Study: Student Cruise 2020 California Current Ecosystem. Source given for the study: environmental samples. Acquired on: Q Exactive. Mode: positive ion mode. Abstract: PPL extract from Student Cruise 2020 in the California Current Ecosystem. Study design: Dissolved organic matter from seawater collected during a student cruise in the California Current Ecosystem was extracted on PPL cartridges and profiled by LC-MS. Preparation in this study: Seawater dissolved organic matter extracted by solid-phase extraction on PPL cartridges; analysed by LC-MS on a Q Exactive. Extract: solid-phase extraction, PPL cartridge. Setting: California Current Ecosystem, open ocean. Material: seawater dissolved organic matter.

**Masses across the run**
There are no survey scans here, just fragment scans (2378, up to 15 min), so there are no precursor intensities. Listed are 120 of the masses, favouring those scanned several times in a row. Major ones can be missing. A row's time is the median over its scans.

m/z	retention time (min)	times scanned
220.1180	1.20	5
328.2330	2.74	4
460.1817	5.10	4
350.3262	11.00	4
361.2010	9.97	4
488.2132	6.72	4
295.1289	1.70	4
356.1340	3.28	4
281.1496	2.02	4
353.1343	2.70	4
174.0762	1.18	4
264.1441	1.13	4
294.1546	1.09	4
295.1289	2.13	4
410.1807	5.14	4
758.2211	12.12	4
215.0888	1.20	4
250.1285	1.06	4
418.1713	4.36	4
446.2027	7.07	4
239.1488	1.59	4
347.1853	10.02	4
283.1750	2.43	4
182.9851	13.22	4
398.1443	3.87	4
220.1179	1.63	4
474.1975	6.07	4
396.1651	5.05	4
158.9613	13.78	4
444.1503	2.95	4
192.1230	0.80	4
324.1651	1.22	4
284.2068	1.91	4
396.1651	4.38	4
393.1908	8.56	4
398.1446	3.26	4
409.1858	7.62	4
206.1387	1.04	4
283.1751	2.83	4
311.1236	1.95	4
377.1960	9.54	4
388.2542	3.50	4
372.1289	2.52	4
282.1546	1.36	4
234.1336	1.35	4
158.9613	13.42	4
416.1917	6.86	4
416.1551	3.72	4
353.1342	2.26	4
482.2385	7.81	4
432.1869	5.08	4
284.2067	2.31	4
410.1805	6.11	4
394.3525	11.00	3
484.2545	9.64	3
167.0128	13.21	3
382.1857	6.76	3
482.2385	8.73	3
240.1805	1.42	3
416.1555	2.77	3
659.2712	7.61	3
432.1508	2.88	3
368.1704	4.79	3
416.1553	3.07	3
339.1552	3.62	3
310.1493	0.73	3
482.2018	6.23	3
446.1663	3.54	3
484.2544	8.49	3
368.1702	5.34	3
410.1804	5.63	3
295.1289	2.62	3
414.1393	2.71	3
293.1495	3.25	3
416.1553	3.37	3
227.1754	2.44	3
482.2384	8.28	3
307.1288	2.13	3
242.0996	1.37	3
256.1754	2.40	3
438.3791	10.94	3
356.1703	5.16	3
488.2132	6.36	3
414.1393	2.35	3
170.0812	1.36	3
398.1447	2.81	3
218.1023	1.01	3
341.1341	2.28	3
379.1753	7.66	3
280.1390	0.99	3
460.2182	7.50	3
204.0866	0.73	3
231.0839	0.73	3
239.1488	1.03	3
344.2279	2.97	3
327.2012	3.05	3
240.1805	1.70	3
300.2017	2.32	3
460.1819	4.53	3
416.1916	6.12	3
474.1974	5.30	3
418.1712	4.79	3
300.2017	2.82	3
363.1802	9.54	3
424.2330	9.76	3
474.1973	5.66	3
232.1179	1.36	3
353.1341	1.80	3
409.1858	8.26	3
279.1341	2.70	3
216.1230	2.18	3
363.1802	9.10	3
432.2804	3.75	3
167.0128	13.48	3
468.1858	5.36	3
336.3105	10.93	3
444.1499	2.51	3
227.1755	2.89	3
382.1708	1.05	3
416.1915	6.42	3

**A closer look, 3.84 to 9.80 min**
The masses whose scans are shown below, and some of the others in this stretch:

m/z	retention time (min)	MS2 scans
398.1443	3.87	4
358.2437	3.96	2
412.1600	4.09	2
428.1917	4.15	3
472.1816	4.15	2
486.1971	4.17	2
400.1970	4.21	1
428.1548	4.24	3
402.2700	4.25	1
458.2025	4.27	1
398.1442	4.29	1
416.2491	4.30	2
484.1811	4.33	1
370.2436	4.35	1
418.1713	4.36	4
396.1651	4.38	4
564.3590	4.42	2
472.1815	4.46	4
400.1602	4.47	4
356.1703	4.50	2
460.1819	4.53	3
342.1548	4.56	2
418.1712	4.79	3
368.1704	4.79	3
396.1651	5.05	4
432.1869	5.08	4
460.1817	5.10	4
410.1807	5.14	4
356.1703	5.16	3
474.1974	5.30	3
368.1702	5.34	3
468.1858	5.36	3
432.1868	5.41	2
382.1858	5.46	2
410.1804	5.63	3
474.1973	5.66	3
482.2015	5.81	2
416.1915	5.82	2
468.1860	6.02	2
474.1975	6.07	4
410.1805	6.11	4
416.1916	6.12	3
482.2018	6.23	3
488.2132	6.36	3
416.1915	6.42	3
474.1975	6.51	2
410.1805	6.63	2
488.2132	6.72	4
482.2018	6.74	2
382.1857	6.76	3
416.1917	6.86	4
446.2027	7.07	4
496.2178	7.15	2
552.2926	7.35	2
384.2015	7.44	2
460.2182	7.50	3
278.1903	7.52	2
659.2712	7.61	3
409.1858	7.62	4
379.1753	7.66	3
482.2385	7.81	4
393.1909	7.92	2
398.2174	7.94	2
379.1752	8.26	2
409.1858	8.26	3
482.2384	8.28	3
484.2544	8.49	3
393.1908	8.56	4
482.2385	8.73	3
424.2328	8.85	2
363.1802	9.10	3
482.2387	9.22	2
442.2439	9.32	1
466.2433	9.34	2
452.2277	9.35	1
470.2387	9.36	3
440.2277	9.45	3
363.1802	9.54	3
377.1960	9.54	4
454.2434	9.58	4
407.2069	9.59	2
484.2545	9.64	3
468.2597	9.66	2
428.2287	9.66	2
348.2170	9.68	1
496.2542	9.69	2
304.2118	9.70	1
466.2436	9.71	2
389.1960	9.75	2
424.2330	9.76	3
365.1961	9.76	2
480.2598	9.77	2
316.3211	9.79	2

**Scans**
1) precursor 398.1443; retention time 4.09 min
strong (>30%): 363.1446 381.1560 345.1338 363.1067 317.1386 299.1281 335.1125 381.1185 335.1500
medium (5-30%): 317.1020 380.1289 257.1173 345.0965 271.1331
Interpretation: The ion is C18H24NO9+.

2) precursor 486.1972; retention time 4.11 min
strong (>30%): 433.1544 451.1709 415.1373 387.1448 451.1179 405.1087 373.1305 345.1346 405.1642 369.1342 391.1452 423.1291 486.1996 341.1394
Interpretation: The ion is C22H32NO11+. A better scan would help confirm this.

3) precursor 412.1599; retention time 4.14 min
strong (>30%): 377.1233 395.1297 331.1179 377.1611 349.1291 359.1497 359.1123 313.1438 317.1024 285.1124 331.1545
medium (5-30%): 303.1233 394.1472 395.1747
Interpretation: C19H26NO9+; most likely C19H22O9 as [M+NH4]+. No structure assigned. (p = 0.90).
Peak formulas, by exact mass:
- 285.1124: C17H17O4+
- 303.1233: C17H19O5+
- 317.1024: C17H17O6+
- 331.1179: C18H19O6+
- 349.1291: C18H21O7+ (loss of CH5NO2)
- 377.1233: C19H21O8+ (loss of H2O + NH3)

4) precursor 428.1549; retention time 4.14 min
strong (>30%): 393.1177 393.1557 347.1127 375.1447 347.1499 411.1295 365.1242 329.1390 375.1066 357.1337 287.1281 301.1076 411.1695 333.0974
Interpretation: C19H26NO10+; most likely C19H22O10 as [M+NH4]+. No structure assigned. (p = 0.89).
Peak formulas, by exact mass:
- 287.1281: C17H19O4+
- 301.1076: C17H17O5+
- 333.0974: C17H17O7+
- 347.1127: C18H19O7+
- 365.1242: C18H21O8+ (loss of CH5NO2)
- 411.1295: C19H23O10+ (loss of NH3)

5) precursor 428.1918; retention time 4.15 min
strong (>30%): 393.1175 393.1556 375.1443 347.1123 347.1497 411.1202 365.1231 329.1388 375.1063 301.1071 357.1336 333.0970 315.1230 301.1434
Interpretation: C20H30NO9+; most likely C20H26O9 as [M+NH4]+. No structure assigned. (p = 0.94).
Peak formulas, by exact mass:
- 301.1071: C17H17O5+
- 301.1434: C18H21O4+
- 315.1230: C18H19O5+
- 329.1388: C19H21O5+
- 333.0970: C17H17O7+
- 347.1497: C19H23O6+
- 357.1336: C20H21O6+
- 365.1231: C18H21O8+
- 375.1443: C20H23O7+ (loss of 2 H2O + NH3)
- 393.1556: C20H25O8+ (loss of H2O + NH3)

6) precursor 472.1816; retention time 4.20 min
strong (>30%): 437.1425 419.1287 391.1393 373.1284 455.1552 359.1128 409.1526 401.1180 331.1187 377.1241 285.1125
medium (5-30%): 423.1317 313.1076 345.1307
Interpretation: The ion is C21H30NO11+. (p = 1.00).
Peak formulas, by exact mass:
- 313.1076: C18H17O5+
- 331.1187: C18H19O6+
- 359.1128: C19H19O7+
- 373.1284: C20H21O7+
- 377.1241: C19H21O8+
- 391.1393: C20H23O8+
- 455.1552: C21H27O11+ (loss of NH3)

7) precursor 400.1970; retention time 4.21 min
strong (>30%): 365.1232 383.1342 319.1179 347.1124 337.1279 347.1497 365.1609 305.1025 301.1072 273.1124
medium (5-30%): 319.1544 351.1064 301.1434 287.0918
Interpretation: C19H30NO8+; most likely C19H26O8 as [M+NH4]+. No structure assigned. (p = 0.96).
Peak formulas, by exact mass:
- 273.1124: C16H17O4+
- 287.0918: C16H15O5+
- 301.1072: C17H17O5+
- 301.1434: C18H21O4+
- 305.1025: C16H17O6+
- 319.1179: C17H19O6+
- 319.1544: C18H23O5+
- 347.1497: C19H23O6+ (loss of 2 H2O + NH3)
- 365.1609: C19H25O7+ (loss of H2O + NH3)

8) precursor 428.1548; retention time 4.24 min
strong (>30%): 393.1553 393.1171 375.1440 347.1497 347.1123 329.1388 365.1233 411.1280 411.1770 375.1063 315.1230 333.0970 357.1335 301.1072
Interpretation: C19H26NO10+; most likely C19H22O10 as [M+NH4]+. No structure assigned.

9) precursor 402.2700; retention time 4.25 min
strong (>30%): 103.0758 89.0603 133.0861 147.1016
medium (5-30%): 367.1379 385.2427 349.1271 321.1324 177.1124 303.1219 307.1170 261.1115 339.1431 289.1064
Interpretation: [M+NH4]+ of C17H36O9; a weak lead is COCCOCCOCCOCCOCCOCCOCCOCCO or something close to it. (p = 0.52).
Peak formulas, by exact mass:
- 89.0603: C4H9O2+
- 103.0758: C5H11O2+
- 133.0861: C6H13O3+
- 147.1016: C7H15O3+
- 177.1124: C8H17O4+
Chance of each structure for C17H36O9 [M+NH4]+:
- 0.35 COCCOCCOCCOCCOCCOCCOCCOCCO
- 0.65 other

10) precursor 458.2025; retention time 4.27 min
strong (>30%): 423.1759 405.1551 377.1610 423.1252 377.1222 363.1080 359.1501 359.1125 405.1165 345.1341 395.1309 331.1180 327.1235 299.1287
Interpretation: The ion is C21H32NO10+. (p = 0.99).
Peak formulas, by exact mass:
- 299.1287: C18H19O4+
- 327.1235: C19H19O5+
- 331.1180: C18H19O6+
- 345.1341: C19H21O6+
- 359.1125: C19H19O7+
- 359.1501: C20H23O6+
- 363.1080: C18H19O8+
- 377.1610: C20H25O7+
- 405.1551: C21H25O8+ (loss of 2 H2O + NH3)

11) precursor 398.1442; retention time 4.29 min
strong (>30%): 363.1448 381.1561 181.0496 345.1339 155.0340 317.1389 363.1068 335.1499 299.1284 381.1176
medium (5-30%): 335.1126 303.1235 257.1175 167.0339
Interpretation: C18H24NO9+; most likely C18H20O9 as [M+NH4]+. No structure assigned.

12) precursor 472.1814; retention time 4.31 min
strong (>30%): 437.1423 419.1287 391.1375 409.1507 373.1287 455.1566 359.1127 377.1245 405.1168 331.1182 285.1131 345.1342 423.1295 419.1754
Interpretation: The ion is C21H30NO11+. (p = 1.00).
Peak formulas, by exact mass:
- 331.1182: C18H19O6+
- 345.1342: C19H21O6+
- 359.1127: C19H19O7+
- 373.1287: C20H21O7+
- 377.1245: C19H21O8+
- 409.1507: C20H25O9+ (loss of CH5NO2)
- 423.1295: C20H23O10+
- 455.1566: C21H27O11+ (loss of NH3)

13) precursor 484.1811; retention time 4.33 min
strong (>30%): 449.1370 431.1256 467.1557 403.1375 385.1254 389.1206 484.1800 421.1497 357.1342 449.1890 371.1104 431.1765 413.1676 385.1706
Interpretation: C22H30NO11+; most likely C22H26O11 as [M+NH4]+. No structure assigned.

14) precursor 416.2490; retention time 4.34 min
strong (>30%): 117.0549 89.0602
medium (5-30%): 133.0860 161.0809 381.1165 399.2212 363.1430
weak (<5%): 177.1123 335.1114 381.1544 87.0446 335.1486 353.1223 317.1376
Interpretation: [M+NH4]+ of C17H34O10; a weak lead is COC(=O)COCCOCCOCCOCCOCCOCCOCCO or something close to it. (p = 0.52). Class: Carboxylic acids and derivatives.
Peak formulas, by exact mass:
- 89.0602: C4H9O2+
- 117.0549: C5H9O3+
- 133.0860: C6H13O3+
- 161.0809: C7H13O4+
- 177.1123: C8H17O4+
Chance of each structure for C17H34O10 [M+NH4]+:
- 0.38 COC(=O)COCCOCCOCCOCCOCCOCCOCCO
- 0.62 other

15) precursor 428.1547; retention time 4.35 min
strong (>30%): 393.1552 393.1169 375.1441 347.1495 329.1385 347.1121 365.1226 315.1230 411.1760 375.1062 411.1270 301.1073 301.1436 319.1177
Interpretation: C19H26NO10+; most likely C19H22O10 as [M+NH4]+. No structure assigned.

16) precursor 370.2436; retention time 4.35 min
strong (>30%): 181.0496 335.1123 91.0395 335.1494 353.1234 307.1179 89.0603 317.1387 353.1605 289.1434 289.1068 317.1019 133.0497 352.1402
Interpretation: Best ion formula, uncertain: C16H36NO8+. Another ion of the same compound would help confirm this. Some main peaks are unassigned, so the spectrum may be mixed.

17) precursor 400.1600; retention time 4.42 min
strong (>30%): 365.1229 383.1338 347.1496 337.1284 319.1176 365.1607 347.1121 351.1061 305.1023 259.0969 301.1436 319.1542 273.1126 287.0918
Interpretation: C18H26NO9+; most likely C18H22O9 as [M+NH4]+. No structure assigned. (p = 0.99).
Peak formulas, by exact mass:
- 259.0969: C15H15O4+
- 273.1126: C16H17O4+
- 287.0918: C16H15O5+
- 305.1023: C16H17O6+
- 319.1176: C17H19O6+
- 337.1284: C17H21O7+ (loss of CH5NO2)
- 383.1338: C18H23O9+ (loss of NH3)

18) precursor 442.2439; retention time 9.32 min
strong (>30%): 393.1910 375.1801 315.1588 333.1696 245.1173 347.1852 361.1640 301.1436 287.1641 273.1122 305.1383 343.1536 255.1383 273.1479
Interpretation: C22H36NO8+; most likely C22H32O8 as [M+NH4]+. No structure assigned.

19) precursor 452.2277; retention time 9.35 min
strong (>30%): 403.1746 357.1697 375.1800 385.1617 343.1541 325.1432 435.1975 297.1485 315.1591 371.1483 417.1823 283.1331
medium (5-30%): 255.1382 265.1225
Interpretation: C23H34NO8+; most likely C23H30O8 as [M+NH4]+. No structure assigned.

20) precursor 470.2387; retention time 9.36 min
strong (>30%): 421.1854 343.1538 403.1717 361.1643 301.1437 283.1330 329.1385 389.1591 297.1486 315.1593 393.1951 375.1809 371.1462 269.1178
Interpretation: C23H36NO9+; most likely C23H32O9 as [M+NH4]+. No structure assigned.

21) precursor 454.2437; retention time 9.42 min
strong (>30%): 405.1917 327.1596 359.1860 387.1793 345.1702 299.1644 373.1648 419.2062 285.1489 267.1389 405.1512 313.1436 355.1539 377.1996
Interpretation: C23H36NO8+; most likely C23H32O8 as [M+NH4]+. No structure assigned.

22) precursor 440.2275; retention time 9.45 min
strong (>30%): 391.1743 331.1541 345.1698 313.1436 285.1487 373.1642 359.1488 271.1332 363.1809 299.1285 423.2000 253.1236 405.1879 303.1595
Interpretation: C22H34NO8+; most likely C22H30O8 as [M+NH4]+. No structure assigned. (p = 0.99).
Peak formulas, by exact mass:
- 303.1595: C18H23O4+
- 313.1436: C19H21O4+
- 331.1541: C19H23O5+
- 345.1698: C20H25O5+
- 359.1488: C20H23O6+
- 363.1809: C20H27O6+ (loss of C2H7NO2)

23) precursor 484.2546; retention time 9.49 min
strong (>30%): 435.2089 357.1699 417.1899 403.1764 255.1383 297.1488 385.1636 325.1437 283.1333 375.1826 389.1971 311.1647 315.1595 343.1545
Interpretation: C24H38NO9+; most likely C24H34O9 as [M+NH4]+. No structure assigned.

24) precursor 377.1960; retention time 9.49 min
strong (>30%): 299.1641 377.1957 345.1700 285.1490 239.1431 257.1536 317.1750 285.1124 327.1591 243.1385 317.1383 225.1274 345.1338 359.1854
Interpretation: C21H29O6+; most likely C21H28O6 as [M+H]+. No structure assigned. (p = 0.89).
Peak formulas, by exact mass:
- 225.1274: C16H17O+
- 239.1431: C17H19O+
- 243.1385: C16H19O2+
- 257.1536: C17H21O2+
- 285.1490: C18H21O3+ (loss of C3H8O3)
- 299.1641: C19H23O3+ (loss of C2H6O3)
- 317.1383: C18H21O5+ (loss of C3H8O)
- 317.1750: C19H25O4+ (loss of C2H4O2)
- 327.1591: C20H23O4+
- 345.1700: C20H25O5+ (loss of CH4O)
- 359.1854: C21H27O5+ (loss of H2O)
- 377.1957: C21H29O6+ precursor

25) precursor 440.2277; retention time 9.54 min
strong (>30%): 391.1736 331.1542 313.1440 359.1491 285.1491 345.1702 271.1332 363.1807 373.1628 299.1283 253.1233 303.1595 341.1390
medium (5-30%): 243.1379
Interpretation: C22H34NO8+; most likely C22H30O8 as [M+NH4]+. No structure assigned. (p = 0.98).
Peak formulas, by exact mass:
- 243.1379: C16H19O2+
- 303.1595: C18H23O4+
- 313.1440: C19H21O4+
- 331.1542: C19H23O5+
- 341.1390: C20H21O5+
- 345.1702: C20H25O5+
- 359.1491: C20H23O6+
- 363.1807: C20H27O6+ (loss of C2H7NO2)

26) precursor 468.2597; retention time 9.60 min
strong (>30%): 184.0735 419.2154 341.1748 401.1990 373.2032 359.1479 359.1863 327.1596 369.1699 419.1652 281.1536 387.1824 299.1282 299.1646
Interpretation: No confident match or formula.

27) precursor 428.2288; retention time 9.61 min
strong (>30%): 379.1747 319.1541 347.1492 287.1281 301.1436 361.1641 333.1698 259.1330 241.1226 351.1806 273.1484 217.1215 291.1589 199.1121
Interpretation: C21H34NO8+; most likely C21H30O8 as [M+NH4]+. No structure assigned. (p = 0.96).
Peak formulas, by exact mass:
- 199.1121: C14H15O+
- 301.1436: C18H21O4+
- 319.1541: C18H23O5+
- 333.1698: C19H25O5+
- 347.1492: C19H23O6+
- 351.1806: C19H27O6+ (loss of C2H7NO2)

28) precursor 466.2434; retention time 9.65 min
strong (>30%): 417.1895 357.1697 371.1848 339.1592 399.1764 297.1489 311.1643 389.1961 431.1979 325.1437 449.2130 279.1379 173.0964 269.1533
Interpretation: C24H36NO8+; most likely C24H32O8 as [M+NH4]+. No structure assigned. (p = 0.93).
Peak formulas, by exact mass:
- 173.0964: C12H13O+
- 339.1592: C21H23O4+
- 357.1697: C21H25O5+
- 389.1961: C22H29O6+ (loss of C2H7NO2)

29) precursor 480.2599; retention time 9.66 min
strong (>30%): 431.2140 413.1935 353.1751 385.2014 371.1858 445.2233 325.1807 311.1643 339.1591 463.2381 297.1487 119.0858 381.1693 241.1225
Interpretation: The ion is C25H38NO8+. (p = 1.00).
Peak formulas, by exact mass:
- 119.0858: C9H11+
- 241.1225: C16H17O2+
- 353.1751: C22H25O4+
- 371.1858: C22H27O5+
- 385.2014: C23H29O5+
- 445.2233: C25H33O7+ (loss of H2O + NH3)

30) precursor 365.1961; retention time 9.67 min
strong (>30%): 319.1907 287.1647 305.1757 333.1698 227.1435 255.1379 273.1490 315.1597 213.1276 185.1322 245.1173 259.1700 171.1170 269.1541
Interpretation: C20H29O6+; most likely C20H28O6 as [M+H]+. No structure assigned. (p = 0.95).
Peak formulas, by exact mass:
- 171.1170: C13H15+
- 185.1322: C14H17+
- 213.1276: C15H17O+
- 227.1435: C16H19O+
- 245.1173: C15H17O3+
- 255.1379: C17H19O2+
- 259.1700: C17H23O2+
- 269.1541: C18H21O2+
- 273.1490: C17H21O3+ (loss of C3H8O3)
- 287.1647: C18H23O3+ (loss of C2H6O3)
- 305.1757: C18H25O4+ (loss of C2H4O2)
- 315.1597: C19H23O4+
- 319.1907: C19H27O4+ (loss of CH2O2)
- 333.1698: C19H25O5+ (loss of CH4O)

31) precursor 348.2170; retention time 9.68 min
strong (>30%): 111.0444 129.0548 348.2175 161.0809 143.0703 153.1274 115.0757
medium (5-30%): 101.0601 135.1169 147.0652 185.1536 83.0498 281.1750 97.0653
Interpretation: The ion is C20H30NO4+. (p = 0.99).
Peak formulas, by exact mass:
- 83.0498: C5H7O+
- 97.0653: C6H9O+
- 101.0601: C5H9O2+
- 111.0444: C6H7O2+
- 115.0757: C6H11O2+
- 129.0548: C6H9O3+
- 135.1169: C10H15+
- 143.0703: C7H11O3+
- 147.0652: C6H11O4+
- 153.1274: C10H17O+
- 161.0809: C7H13O4+
- 185.1536: C11H21O2+
- 281.1750: C16H25O4+ (loss of C4H5N)
- 348.2175: C20H30NO4+ precursor

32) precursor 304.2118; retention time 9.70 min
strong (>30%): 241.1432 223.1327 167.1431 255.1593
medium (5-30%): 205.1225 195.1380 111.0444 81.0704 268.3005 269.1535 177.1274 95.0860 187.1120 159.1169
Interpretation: C15H30NO5+; most likely C15H26O5 as [M+NH4]+. No structure assigned. (p = 0.95).
Peak formulas, by exact mass:
- 81.0704: C6H9+
- 95.0860: C7H11+
- 111.0444: C6H7O2+
- 159.1169: C12H15+
- 167.1431: C11H19O+
- 177.1274: C12H17O+
- 187.1120: C13H15O+
- 195.1380: C12H19O2+
- 205.1225: C13H17O2+
- 223.1327: C13H19O3+
- 241.1432: C13H21O4+
- 255.1593: C14H23O4+

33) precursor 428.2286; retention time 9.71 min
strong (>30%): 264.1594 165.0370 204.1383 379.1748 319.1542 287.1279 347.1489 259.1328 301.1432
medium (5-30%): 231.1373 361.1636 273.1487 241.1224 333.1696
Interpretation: Best ion formula, uncertain: C21H34NO8+. (p = 0.84).
Peak formulas, by exact mass:
- 204.1383: C13H18NO+
- 264.1594: C15H22NO3+
- 319.1542: C18H23O5+
- 333.1696: C19H25O5+
- 347.1489: C19H23O6+

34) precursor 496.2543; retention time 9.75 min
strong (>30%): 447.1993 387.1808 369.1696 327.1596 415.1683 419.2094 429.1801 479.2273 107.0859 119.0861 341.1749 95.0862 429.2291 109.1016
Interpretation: C25H38NO9+; most likely C25H34O9 as [M+NH4]+. No structure assigned. (p = 0.95).
Peak formulas, by exact mass:
- 95.0862: C7H11+
- 107.0859: C8H11+
- 109.1016: C8H13+
- 119.0861: C9H11+
- 369.1696: C22H25O5+
- 387.1808: C22H27O6+

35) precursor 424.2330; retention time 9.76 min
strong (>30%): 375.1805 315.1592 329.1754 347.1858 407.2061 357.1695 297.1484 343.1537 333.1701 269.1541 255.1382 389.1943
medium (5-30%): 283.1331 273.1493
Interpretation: C22H34NO7+; most likely C22H30O7 as [M+NH4]+. No structure assigned. (p = 0.90).
Peak formulas, by exact mass:
- 273.1493: C17H21O3+
- 315.1592: C19H23O4+
- 329.1754: C20H25O4+
- 333.1701: C19H25O5+ (loss of C3H9NO2)
- 347.1858: C20H27O5+ (loss of C2H7NO2)
- 357.1695: C21H25O5+
- 375.1805: C21H27O6+

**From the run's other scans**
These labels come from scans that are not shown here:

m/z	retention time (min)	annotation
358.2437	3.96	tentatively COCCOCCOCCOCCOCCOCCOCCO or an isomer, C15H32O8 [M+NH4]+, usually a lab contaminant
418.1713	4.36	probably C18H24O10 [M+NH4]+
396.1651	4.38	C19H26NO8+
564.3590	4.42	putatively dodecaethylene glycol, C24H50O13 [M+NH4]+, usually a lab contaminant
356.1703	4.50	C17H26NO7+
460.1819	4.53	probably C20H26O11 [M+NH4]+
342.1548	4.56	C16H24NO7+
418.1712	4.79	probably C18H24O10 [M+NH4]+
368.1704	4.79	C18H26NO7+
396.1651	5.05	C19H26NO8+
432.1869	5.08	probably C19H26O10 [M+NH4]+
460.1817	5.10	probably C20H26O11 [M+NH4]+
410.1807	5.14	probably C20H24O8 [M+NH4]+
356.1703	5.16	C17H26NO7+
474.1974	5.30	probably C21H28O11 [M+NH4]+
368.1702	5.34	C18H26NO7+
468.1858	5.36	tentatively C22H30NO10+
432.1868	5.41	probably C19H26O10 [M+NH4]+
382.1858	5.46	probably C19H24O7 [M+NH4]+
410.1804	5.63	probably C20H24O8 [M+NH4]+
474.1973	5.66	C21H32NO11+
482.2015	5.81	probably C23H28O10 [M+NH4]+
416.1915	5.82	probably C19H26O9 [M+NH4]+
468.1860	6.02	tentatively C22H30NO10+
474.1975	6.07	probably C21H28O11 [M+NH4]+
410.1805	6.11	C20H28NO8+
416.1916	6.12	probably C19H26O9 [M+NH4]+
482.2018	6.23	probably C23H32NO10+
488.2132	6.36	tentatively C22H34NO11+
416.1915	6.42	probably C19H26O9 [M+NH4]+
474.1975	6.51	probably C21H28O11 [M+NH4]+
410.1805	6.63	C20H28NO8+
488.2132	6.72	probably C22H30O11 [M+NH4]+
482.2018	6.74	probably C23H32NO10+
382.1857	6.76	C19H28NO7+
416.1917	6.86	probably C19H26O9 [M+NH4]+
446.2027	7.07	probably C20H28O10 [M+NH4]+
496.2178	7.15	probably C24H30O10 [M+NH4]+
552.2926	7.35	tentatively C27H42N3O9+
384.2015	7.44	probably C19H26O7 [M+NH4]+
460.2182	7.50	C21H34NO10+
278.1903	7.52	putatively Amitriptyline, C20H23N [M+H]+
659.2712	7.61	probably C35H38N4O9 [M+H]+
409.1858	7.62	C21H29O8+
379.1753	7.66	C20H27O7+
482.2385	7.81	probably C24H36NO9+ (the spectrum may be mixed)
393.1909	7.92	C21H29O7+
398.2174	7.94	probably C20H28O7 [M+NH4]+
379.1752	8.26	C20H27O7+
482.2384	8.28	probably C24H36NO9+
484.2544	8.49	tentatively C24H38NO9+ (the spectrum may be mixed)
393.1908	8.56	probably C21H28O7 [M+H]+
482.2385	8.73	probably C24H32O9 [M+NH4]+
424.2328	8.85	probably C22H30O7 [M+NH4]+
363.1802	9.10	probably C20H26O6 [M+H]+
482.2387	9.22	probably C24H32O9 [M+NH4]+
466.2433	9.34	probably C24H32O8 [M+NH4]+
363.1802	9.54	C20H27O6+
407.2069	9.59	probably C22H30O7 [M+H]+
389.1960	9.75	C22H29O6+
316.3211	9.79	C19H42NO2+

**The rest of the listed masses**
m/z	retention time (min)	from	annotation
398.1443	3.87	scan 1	probably C18H24NO9+
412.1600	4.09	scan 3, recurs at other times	probably C19H22O9 [M+NH4]+ (perhaps background, or a peak's tail)
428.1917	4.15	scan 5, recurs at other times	probably C20H26O9 [M+NH4]+ (perhaps background, or a peak's tail)
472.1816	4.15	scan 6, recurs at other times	C21H30NO11+ (perhaps background, or a peak's tail)
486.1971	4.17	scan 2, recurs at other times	probably C22H32NO11+ (perhaps background, or a peak's tail)
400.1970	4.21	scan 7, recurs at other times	probably C19H26O8 [M+NH4]+ (perhaps background, or a peak's tail)
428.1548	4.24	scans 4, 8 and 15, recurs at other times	probably C19H22O10 [M+NH4]+ (perhaps background, or a peak's tail)
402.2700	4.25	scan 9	tentatively COCCOCCOCCOCCOCCOCCOCCOCCO or an isomer, C17H36O9 [M+NH4]+, usually a lab contaminant
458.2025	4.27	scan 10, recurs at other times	C21H32NO10+ (perhaps background, or a peak's tail)
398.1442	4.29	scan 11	probably C18H20O9 [M+NH4]+
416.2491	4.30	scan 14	tentatively COC(=O)COCCOCCOCCOCCOCCOCCOCCO or an isomer, C17H34O10 [M+NH4]+, usually a lab contaminant
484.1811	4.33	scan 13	probably C22H26O11 [M+NH4]+
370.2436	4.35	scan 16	tentatively C16H36NO8+ (the spectrum may be mixed)
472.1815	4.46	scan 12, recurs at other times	C21H30NO11+ (perhaps background, or a peak's tail)
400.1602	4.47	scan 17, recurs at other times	probably C18H22O9 [M+NH4]+ (perhaps background, or a peak's tail)
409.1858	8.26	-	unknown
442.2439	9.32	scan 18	probably C22H32O8 [M+NH4]+
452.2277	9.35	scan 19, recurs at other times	probably C23H30O8 [M+NH4]+ (perhaps background, or a peak's tail)
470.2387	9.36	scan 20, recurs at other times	probably C23H32O9 [M+NH4]+ (perhaps background, or a peak's tail)
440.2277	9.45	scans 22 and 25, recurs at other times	probably C22H30O8 [M+NH4]+ (perhaps background, or a peak's tail)
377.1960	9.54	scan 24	probably C21H28O6 [M+H]+
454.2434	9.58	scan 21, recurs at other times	probably C23H32O8 [M+NH4]+ (perhaps background, or a peak's tail)
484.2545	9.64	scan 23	probably C24H34O9 [M+NH4]+
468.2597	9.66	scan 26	unknown
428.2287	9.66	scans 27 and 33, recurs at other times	probably C21H30O8 [M+NH4]+ (perhaps background, or a peak's tail)
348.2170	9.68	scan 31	C20H30NO4+
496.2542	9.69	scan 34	probably C25H34O9 [M+NH4]+
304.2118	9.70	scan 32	probably C15H26O5 [M+NH4]+
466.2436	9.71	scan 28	probably C24H32O8 [M+NH4]+
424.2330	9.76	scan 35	probably C22H30O7 [M+NH4]+
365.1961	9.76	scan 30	probably C20H28O6 [M+H]+
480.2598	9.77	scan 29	C25H38NO8+